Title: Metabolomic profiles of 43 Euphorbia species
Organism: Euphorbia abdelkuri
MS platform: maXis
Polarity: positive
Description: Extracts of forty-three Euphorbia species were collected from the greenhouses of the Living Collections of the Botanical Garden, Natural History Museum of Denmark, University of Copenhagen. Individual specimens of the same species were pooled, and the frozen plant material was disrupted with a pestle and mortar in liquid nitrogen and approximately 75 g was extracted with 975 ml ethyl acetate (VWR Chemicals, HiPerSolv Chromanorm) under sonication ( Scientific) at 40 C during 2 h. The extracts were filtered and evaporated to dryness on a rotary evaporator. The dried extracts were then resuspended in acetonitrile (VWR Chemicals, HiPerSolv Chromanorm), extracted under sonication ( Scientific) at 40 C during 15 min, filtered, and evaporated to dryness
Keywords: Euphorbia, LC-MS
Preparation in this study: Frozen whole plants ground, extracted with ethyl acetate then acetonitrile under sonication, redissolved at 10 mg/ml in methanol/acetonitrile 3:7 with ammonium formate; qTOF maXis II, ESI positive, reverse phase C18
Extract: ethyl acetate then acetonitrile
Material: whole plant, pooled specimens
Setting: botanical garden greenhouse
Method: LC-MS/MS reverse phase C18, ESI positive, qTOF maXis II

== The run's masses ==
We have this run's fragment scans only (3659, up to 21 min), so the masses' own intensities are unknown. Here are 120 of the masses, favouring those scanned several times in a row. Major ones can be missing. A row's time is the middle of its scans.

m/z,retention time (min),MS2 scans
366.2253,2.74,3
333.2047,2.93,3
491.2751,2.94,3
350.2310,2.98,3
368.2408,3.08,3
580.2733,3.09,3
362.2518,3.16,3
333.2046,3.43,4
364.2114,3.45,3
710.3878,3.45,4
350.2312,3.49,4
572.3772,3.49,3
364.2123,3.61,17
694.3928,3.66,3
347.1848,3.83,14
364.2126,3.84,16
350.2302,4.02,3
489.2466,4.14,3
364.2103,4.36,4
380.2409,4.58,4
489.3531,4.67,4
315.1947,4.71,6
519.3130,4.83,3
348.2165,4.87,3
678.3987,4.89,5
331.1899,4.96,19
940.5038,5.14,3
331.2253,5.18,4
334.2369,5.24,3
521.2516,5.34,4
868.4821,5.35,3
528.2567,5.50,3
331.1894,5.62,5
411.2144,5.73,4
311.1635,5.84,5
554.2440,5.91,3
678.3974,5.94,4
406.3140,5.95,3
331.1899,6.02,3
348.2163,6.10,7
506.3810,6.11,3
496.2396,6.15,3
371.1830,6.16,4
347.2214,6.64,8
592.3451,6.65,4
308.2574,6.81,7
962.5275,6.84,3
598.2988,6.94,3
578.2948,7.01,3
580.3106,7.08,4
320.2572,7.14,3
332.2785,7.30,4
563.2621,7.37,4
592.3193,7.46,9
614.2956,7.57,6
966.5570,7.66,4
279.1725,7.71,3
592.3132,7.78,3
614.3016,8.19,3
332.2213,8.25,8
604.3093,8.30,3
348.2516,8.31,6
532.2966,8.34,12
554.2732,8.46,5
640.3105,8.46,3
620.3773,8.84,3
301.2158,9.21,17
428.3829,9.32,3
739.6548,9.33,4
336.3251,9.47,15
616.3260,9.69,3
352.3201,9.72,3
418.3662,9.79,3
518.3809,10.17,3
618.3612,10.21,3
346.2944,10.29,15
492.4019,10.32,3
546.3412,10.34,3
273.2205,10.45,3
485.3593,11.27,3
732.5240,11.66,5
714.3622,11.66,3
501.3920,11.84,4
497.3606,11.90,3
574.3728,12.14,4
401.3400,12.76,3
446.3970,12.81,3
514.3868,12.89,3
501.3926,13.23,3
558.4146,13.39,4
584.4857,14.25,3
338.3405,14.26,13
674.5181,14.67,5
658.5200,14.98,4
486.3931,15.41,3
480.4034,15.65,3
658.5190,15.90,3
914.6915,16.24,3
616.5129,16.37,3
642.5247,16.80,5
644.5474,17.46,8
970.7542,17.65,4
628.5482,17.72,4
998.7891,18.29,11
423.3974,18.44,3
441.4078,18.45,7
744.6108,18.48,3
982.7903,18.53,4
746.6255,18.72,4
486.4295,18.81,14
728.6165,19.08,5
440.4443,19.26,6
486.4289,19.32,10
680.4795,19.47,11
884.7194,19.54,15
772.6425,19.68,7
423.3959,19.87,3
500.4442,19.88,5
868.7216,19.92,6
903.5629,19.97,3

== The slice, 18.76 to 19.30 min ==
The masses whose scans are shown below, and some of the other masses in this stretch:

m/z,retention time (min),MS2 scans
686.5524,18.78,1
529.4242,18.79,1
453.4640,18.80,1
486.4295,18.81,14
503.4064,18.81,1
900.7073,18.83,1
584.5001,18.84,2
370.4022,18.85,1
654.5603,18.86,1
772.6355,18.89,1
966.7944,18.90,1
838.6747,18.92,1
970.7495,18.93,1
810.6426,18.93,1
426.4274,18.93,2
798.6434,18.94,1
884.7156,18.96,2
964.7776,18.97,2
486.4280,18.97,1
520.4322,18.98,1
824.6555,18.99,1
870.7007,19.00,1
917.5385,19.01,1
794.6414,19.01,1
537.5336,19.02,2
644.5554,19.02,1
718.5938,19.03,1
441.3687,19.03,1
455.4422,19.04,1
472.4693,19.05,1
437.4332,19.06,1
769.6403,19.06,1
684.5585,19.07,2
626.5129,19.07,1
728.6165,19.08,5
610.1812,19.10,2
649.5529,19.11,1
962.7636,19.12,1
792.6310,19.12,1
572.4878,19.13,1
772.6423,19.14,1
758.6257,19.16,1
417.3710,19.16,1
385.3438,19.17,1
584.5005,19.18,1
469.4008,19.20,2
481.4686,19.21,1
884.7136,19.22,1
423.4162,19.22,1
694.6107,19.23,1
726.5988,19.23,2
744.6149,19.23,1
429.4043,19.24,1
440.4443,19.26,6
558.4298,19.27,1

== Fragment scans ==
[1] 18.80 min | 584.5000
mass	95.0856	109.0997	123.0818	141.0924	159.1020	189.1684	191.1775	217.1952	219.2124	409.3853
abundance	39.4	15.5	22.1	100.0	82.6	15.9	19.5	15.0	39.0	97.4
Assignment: By mass alone: 109.0997 C8H13+, 95.0856 C7H11+.

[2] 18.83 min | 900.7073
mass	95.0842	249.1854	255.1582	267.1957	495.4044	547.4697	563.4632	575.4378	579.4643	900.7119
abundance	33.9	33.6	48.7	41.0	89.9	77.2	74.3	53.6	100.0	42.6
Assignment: By mass alone: 95.0842 C7H11+.

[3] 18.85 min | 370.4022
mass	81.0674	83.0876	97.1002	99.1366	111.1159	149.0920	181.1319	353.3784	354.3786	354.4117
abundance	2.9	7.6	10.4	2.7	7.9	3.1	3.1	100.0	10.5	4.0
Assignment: Best ion formula, uncertain: C24H52NO+.

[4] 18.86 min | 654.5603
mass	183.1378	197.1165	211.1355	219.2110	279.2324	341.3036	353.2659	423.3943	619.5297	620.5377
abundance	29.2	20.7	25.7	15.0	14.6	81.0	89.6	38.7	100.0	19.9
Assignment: Not annotated.

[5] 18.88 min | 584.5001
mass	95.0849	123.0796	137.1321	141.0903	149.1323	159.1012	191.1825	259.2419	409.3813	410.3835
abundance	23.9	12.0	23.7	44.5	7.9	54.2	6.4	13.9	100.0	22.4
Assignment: Ion C38H66NO3+, likely [M+NH4]+ of C38H62O3; structure open. Likely class: Prenol lipids.
Assigned peaks:
  95.0849: C7H11+
  123.0796: C8H11O+
  137.1321: C10H17+
  141.0903: C8H13O2+
  159.1012: C8H15O3+
  409.3813: C30H49+

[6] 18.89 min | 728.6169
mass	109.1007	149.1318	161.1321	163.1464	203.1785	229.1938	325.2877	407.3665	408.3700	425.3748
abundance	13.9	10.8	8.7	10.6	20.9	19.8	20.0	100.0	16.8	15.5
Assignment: By mass alone: 163.1464 C12H19+, 161.1321 C12H17+, 109.1007 C8H13+.

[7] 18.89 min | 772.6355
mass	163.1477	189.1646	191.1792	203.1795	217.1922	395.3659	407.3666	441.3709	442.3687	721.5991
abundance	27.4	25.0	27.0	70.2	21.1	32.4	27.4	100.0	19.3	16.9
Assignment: By mass alone: 163.1477 C12H19+.

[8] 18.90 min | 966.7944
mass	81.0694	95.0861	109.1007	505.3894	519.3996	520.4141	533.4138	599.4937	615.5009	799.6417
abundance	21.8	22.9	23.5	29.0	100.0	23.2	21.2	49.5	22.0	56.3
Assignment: By mass alone: 109.1007 C8H13+, 81.0694 C6H9+.

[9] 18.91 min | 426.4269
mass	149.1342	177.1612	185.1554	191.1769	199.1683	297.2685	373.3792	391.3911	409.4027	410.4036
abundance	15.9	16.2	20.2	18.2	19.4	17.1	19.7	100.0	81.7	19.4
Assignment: Ion C27H56NO2+, likely [M+NH4]+ of C27H52O2; structure open.
Assigned peaks:
  199.1683: C12H23O2+
  373.3792: C27H49+ (2 H2O + NH3 lost)
  391.3911: C27H51O+ (H2O + NH3 lost)
  409.4027: C27H53O2+ (NH3 lost)

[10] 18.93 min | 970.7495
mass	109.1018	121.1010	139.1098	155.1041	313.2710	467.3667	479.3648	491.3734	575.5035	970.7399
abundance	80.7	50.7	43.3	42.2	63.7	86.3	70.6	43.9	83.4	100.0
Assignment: Unassigned.

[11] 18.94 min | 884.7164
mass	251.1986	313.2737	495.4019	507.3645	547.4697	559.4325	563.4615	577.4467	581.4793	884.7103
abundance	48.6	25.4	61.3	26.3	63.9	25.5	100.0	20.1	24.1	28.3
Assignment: Not annotated.

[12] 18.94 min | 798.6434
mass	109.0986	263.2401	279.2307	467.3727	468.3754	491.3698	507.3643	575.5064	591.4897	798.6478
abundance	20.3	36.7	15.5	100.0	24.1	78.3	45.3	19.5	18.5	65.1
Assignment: No annotation.

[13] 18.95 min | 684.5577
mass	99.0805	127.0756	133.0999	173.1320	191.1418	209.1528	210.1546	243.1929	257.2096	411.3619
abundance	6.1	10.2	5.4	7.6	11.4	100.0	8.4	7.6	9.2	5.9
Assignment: By mass alone: 173.1320 C13H17+, 133.0999 C10H13+, 99.0805 C6H11O+.

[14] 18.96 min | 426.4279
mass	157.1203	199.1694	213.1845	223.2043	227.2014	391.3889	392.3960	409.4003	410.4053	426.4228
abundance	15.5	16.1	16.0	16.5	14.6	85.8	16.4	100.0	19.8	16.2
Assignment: Ion C27H56NO2+, likely [M+NH4]+ of C27H52O2; structure open.
Assigned peaks:
  157.1203: C9H17O2+
  213.1845: C13H25O2+
  223.2043: C15H27O+
  391.3889: C27H51O+ (H2O + NH3 lost)
  409.4003: C27H53O2+ (NH3 lost)
  426.4228: precursor

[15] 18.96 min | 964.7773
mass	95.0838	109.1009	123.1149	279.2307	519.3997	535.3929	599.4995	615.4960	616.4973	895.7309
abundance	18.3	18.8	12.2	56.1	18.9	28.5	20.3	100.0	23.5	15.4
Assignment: By mass alone: 109.1009 C8H13+.

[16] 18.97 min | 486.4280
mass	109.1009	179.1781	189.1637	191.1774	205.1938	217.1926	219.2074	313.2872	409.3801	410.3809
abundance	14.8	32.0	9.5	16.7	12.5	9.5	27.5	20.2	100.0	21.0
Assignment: Ion C32H56NO2+, likely [M+NH4]+ of C32H52O2; structure open. Likely class: Prenol lipids.
Assigned peaks:
  109.1009: C8H13+
  179.1781: C13H23+
  205.1938: C15H25+
  217.1926: C16H25+
  313.2872: C23H37+
  409.3801: C30H49+ (C2H7NO2 lost)
Candidates for C32H52O2 [M+NH4]+, with the chance of each:
  lupeol acetate, C=C(C)C1CCC2(C)CCC3(C)C(CCC4C5(C)CCC(OC(C)=O)C(C)(C)C5CCC43C)C12: 0.18
  taraxasterol acetate, C=C1CCC2(C)CCC3(C)C(CCC4C5(C)CCC(OC(C)=O)C(C)(C)C5CCC43C)C2C1C: 0.12
  Germanicol acetate, CC(=O)OC1CCC2(C)C(CCC3(C)C2CCC2C4=CC(C)(C)CCC4(C)CCC23C)C1(C)C: 0.09
  other: 0.61

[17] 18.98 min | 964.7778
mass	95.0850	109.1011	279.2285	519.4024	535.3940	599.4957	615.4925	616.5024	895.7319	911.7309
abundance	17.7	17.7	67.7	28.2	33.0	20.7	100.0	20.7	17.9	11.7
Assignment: By mass alone: 109.1011 C8H13+, 95.0850 C7H11+.

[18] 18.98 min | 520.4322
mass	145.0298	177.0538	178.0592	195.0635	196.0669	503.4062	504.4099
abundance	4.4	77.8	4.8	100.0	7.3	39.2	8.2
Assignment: [M+NH4]+ of C32H54O4; a weak lead is Docosyl trans-ferulate, CCCCCCCCCCCCCCCCCCCCCCOC(=O)C=Cc1ccc(O)c(OC)c1 or something close to it. Likely class: Cinnamic acids and derivatives.
Assigned peaks:
  177.0538: C10H9O3+
  195.0635: C10H11O4+
  503.4062: C32H55O4+ (NH3 lost)

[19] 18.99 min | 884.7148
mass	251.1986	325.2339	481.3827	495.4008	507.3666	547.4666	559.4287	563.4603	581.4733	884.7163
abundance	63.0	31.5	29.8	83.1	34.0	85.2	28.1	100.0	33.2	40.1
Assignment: Unassigned.

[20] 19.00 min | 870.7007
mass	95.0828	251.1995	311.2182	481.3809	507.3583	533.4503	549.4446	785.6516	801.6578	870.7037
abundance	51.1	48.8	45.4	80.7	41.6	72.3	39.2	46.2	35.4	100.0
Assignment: Unassigned.

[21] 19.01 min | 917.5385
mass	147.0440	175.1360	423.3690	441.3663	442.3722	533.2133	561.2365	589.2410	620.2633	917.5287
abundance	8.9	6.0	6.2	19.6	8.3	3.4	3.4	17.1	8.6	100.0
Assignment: Not annotated.

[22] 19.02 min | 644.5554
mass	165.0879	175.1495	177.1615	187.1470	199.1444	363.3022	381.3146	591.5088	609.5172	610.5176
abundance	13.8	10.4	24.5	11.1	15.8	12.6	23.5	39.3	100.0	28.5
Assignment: Losses from the precursor: H2O + NH3 to 609.5172. Ranked ion formulas (unconfirmed): C41H74NO4+, score 0.15.

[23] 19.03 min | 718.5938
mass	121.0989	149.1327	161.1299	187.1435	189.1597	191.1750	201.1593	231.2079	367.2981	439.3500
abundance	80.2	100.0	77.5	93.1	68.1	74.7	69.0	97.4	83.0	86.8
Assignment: Best ion formula, uncertain: C44H80NO6+. Some main peaks are unassigned, so the spectrum may be mixed.

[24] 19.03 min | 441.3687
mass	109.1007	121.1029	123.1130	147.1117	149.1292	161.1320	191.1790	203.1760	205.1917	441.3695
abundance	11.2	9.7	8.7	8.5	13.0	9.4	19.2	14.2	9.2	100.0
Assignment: The ion is C30H49O2+. May be an in-source fragment.

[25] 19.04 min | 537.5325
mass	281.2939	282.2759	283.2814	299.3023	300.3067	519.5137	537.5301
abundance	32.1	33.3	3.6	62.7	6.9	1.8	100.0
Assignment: [M+H]+ of C34H68N2O2; a weak lead is N-[2-(hexadecanoylamino)ethyl]hexadecanamide, CCCCCCCCCCCCCCCC(=O)NCCNC(=O)CCCCCCCCCCCCCCC or something close to it. Likely class: Fatty Acyls.
Assigned peaks:
  281.2939: C18H37N2+
  282.2759: C18H36NO+
  299.3023: C18H39N2O+
  537.5301: precursor

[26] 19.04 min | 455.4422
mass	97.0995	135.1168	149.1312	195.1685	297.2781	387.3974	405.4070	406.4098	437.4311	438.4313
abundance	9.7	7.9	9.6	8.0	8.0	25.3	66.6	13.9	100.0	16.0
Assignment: Best ion formula, uncertain: C29H59O3+.
Assigned peaks:
  135.1168: C10H15+
  297.2781: C19H37O2+
  387.3974: C28H51+
  405.4070: C28H53O+
  437.4311: C29H57O2+ (H2O lost)
Candidates for C29H58O3 [M+H]+, with the chance of each:
  methyl (5S)-5-hydroxyoctacosanoate, CCCCCCCCCCCCCCCCCCCCCCCC(O)CCCC(=O)OC: 0.24
  methyl 27-hydroxyoctacosanoate, COC(=O)CCCCCCCCCCCCCCCCCCCCCCCCCC(C)O: 0.05
  methyl 28-hydroxyoctacosanoate, COC(=O)CCCCCCCCCCCCCCCCCCCCCCCCCCCO: 0.04
  other: 0.67

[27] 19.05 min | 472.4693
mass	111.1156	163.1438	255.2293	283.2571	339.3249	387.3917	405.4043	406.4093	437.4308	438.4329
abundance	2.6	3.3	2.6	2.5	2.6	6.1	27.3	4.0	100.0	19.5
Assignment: Best ion formula, uncertain: C29H62NO3+.
Assigned peaks:
  437.4308: C29H57O2+ (H2O + NH3 lost)
Candidates for C29H58O3 [M+NH4]+, with the chance of each:
  undecyl 12-hydroxyoctadecanoate, CCCCCCCCCCCOC(=O)CCCCCCCCCCC(O)CCCCCC: 0.13
  3-hydroxynonacosanoic acid, CCCCCCCCCCCCCCCCCCCCCCCCCCC(O)CC(=O)O: 0.11
  methyl (5S)-5-hydroxyoctacosanoate, CCCCCCCCCCCCCCCCCCCCCCCC(O)CCCC(=O)OC: 0.09
  methyl 3-hydroxy-2,4,6-trimethylpentacosanoate, CCCCCCCCCCCCCCCCCCCC(C)CC(C)C(O)C(C)C(=O)OC: 0.06
  22-hydroxynonacosanoic acid, CCCCCCCC(O)CCCCCCCCCCCCCCCCCCCCC(=O)O (in silico): 0.03
  other: 0.58

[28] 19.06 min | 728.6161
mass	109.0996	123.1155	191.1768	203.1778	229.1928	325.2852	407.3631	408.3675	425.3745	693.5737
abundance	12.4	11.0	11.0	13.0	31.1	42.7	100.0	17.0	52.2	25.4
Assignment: Best ion formula, uncertain: C46H82NO5+. This scan alone may not settle the call.
Assigned peaks:
  109.0996: C8H13+
  123.1155: C9H15+
  203.1778: C15H23+
  229.1928: C17H25+
  407.3631: C30H47+
  425.3745: C30H49O+
  693.5737: C46H77O4+ (H2O + NH3 lost)

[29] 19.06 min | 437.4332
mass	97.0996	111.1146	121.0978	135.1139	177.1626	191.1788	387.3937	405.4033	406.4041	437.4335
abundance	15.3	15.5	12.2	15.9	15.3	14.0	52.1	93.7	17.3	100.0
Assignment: Best ion formula, uncertain: C29H57O2+. Some main peaks are unassigned, so the spectrum may be mixed.

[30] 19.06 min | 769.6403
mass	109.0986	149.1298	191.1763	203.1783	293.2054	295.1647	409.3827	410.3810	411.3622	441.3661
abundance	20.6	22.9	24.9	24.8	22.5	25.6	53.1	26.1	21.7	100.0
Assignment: No confident match or formula.

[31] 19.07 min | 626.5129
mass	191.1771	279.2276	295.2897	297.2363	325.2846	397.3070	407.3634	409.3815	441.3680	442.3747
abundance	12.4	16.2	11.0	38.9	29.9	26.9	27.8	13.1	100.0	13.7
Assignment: Ion C40H68NO4+, likely [M+NH4]+ of C40H64O4; structure open. This scan alone may not settle the call.
Assigned peaks:
  397.3070: C27H41O2+
  407.3634: C30H47+
  409.3815: C30H49+
  441.3680: C30H49O2+

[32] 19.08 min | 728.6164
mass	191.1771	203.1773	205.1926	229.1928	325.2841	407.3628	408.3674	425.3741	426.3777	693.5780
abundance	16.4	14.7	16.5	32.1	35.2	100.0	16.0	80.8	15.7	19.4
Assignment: Best ion formula, uncertain: C46H82NO5+. This scan alone may not settle the call.
Assigned peaks:
  203.1773: C15H23+
  229.1928: C17H25+
  407.3628: C30H47+
  425.3741: C30H49O+
  693.5780: C46H77O4+ (H2O + NH3 lost)

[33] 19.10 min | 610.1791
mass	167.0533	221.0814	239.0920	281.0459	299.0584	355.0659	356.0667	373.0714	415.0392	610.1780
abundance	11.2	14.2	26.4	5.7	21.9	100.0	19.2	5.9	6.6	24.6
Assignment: Reads as siloxane background ion.

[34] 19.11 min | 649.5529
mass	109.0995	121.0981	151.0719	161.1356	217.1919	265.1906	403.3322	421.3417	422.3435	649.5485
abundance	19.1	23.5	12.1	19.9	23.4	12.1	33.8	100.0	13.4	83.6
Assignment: Best ion formula, uncertain: C44H73O3+.
Assigned peaks:
  109.0995: C8H13+
  403.3322: C30H43+
  421.3417: C30H45O+
  649.5485: precursor

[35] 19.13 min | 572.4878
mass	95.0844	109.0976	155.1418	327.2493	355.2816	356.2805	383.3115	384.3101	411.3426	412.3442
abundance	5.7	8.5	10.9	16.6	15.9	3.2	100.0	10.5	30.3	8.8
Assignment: [M+NH4]+ of TG 30:0, C33H62O6 (rule-based lipid annotation).
Assigned peaks:
  95.0844: C7H11+
  155.1418: C10H19O+
  327.2493: C19H35O4+
  355.2816: C21H39O4+
  383.3115: C23H43O4+
  384.3101: C22H42NO4+
  411.3426: C25H47O4+

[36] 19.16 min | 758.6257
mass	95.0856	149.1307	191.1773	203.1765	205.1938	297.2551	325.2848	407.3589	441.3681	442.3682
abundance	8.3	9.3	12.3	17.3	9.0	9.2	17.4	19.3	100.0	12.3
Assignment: By mass alone: 95.0856 C7H11+.

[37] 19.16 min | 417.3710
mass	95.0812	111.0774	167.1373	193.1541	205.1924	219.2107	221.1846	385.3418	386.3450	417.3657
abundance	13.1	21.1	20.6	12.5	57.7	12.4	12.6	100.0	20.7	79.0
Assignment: Unknown.

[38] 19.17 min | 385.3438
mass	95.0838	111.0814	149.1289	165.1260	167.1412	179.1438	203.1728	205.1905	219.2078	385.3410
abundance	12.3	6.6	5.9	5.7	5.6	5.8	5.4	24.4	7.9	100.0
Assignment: Not annotated.

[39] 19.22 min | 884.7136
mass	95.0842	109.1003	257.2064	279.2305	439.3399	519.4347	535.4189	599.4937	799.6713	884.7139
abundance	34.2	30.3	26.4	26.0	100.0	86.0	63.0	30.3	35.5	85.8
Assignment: By mass alone: 109.1003 C8H13+, 95.0842 C7H11+.

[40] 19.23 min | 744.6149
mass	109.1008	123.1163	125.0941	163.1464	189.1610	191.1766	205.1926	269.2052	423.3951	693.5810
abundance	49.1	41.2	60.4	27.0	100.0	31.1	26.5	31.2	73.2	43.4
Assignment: By mass alone: 163.1464 C12H19+, 123.1163 C9H15+, 109.1008 C8H13+.

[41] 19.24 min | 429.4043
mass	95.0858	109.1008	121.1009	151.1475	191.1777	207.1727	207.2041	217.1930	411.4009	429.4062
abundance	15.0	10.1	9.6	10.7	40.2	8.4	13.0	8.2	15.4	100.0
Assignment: By mass alone: 151.1475 C11H19+, 109.1008 C8H13+.

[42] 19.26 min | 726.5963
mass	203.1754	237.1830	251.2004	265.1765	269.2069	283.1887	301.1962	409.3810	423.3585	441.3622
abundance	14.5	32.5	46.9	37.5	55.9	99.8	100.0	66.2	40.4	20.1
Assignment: No annotation.

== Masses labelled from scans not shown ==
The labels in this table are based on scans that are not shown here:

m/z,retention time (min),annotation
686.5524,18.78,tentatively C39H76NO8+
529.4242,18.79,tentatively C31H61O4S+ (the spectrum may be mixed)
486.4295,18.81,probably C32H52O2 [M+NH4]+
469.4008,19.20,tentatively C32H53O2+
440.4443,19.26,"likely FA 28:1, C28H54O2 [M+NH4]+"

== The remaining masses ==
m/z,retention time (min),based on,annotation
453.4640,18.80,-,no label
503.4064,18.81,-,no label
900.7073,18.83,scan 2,no label
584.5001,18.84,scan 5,probably C38H62O3 [M+NH4]+
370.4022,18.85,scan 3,tentatively C24H52NO+
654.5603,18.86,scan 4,no label
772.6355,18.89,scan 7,no label
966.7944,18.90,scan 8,no label
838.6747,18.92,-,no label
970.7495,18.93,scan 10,no label
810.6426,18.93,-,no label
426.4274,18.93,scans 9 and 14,probably C27H52O2 [M+NH4]+
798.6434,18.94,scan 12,no label
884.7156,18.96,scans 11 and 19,no label
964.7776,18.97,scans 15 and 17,no label
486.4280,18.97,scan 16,probably C32H52O2 [M+NH4]+
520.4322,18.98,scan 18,"tentatively Docosyl trans-ferulate or an isomer, C32H54O4 [M+NH4]+"
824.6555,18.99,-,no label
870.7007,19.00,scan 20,no label
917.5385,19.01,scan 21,no label
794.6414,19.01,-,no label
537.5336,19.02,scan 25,"tentatively N-[2-(hexadecanoylamino)ethyl]hexadecanamide or an isomer, C34H68N2O2 [M+H]+, usually a lab contaminant"
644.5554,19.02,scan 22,no label
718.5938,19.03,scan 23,tentatively C44H80NO6+ (the spectrum may be mixed)
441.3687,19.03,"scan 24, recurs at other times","probably C30H49O2+ (perhaps background, or a peak's tail)"
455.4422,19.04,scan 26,tentatively C29H59O3+
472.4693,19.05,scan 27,tentatively C29H62NO3+
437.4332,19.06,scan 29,tentatively C29H57O2+ (the spectrum may be mixed)
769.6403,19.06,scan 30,no label
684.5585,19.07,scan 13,no label
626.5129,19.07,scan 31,probably C40H64O4 [M+NH4]+
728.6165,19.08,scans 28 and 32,tentatively C46H82NO5+
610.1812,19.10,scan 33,probably a siloxane background ion
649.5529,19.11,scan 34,tentatively C44H73O3+
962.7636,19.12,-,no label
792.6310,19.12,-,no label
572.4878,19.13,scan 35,"TG 30:0, C33H62O6 [M+NH4]+"
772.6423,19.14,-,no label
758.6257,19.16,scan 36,no label
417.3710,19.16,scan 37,no label
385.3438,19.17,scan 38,no label
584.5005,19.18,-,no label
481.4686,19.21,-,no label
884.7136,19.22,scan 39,no label
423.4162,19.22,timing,probably [M+H]+ of the molecule that gives 440.4443 (likely FA 28:1)
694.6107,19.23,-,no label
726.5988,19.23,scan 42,no label
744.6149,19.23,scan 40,no label
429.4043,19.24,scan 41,no label
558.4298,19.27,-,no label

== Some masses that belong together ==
- At 19.26 min, 2 masses probably come from one molecule, likely FA 28:1 (C28H54O2): 440.4443 [M+NH4]+ and 423.4162 [M+H]+.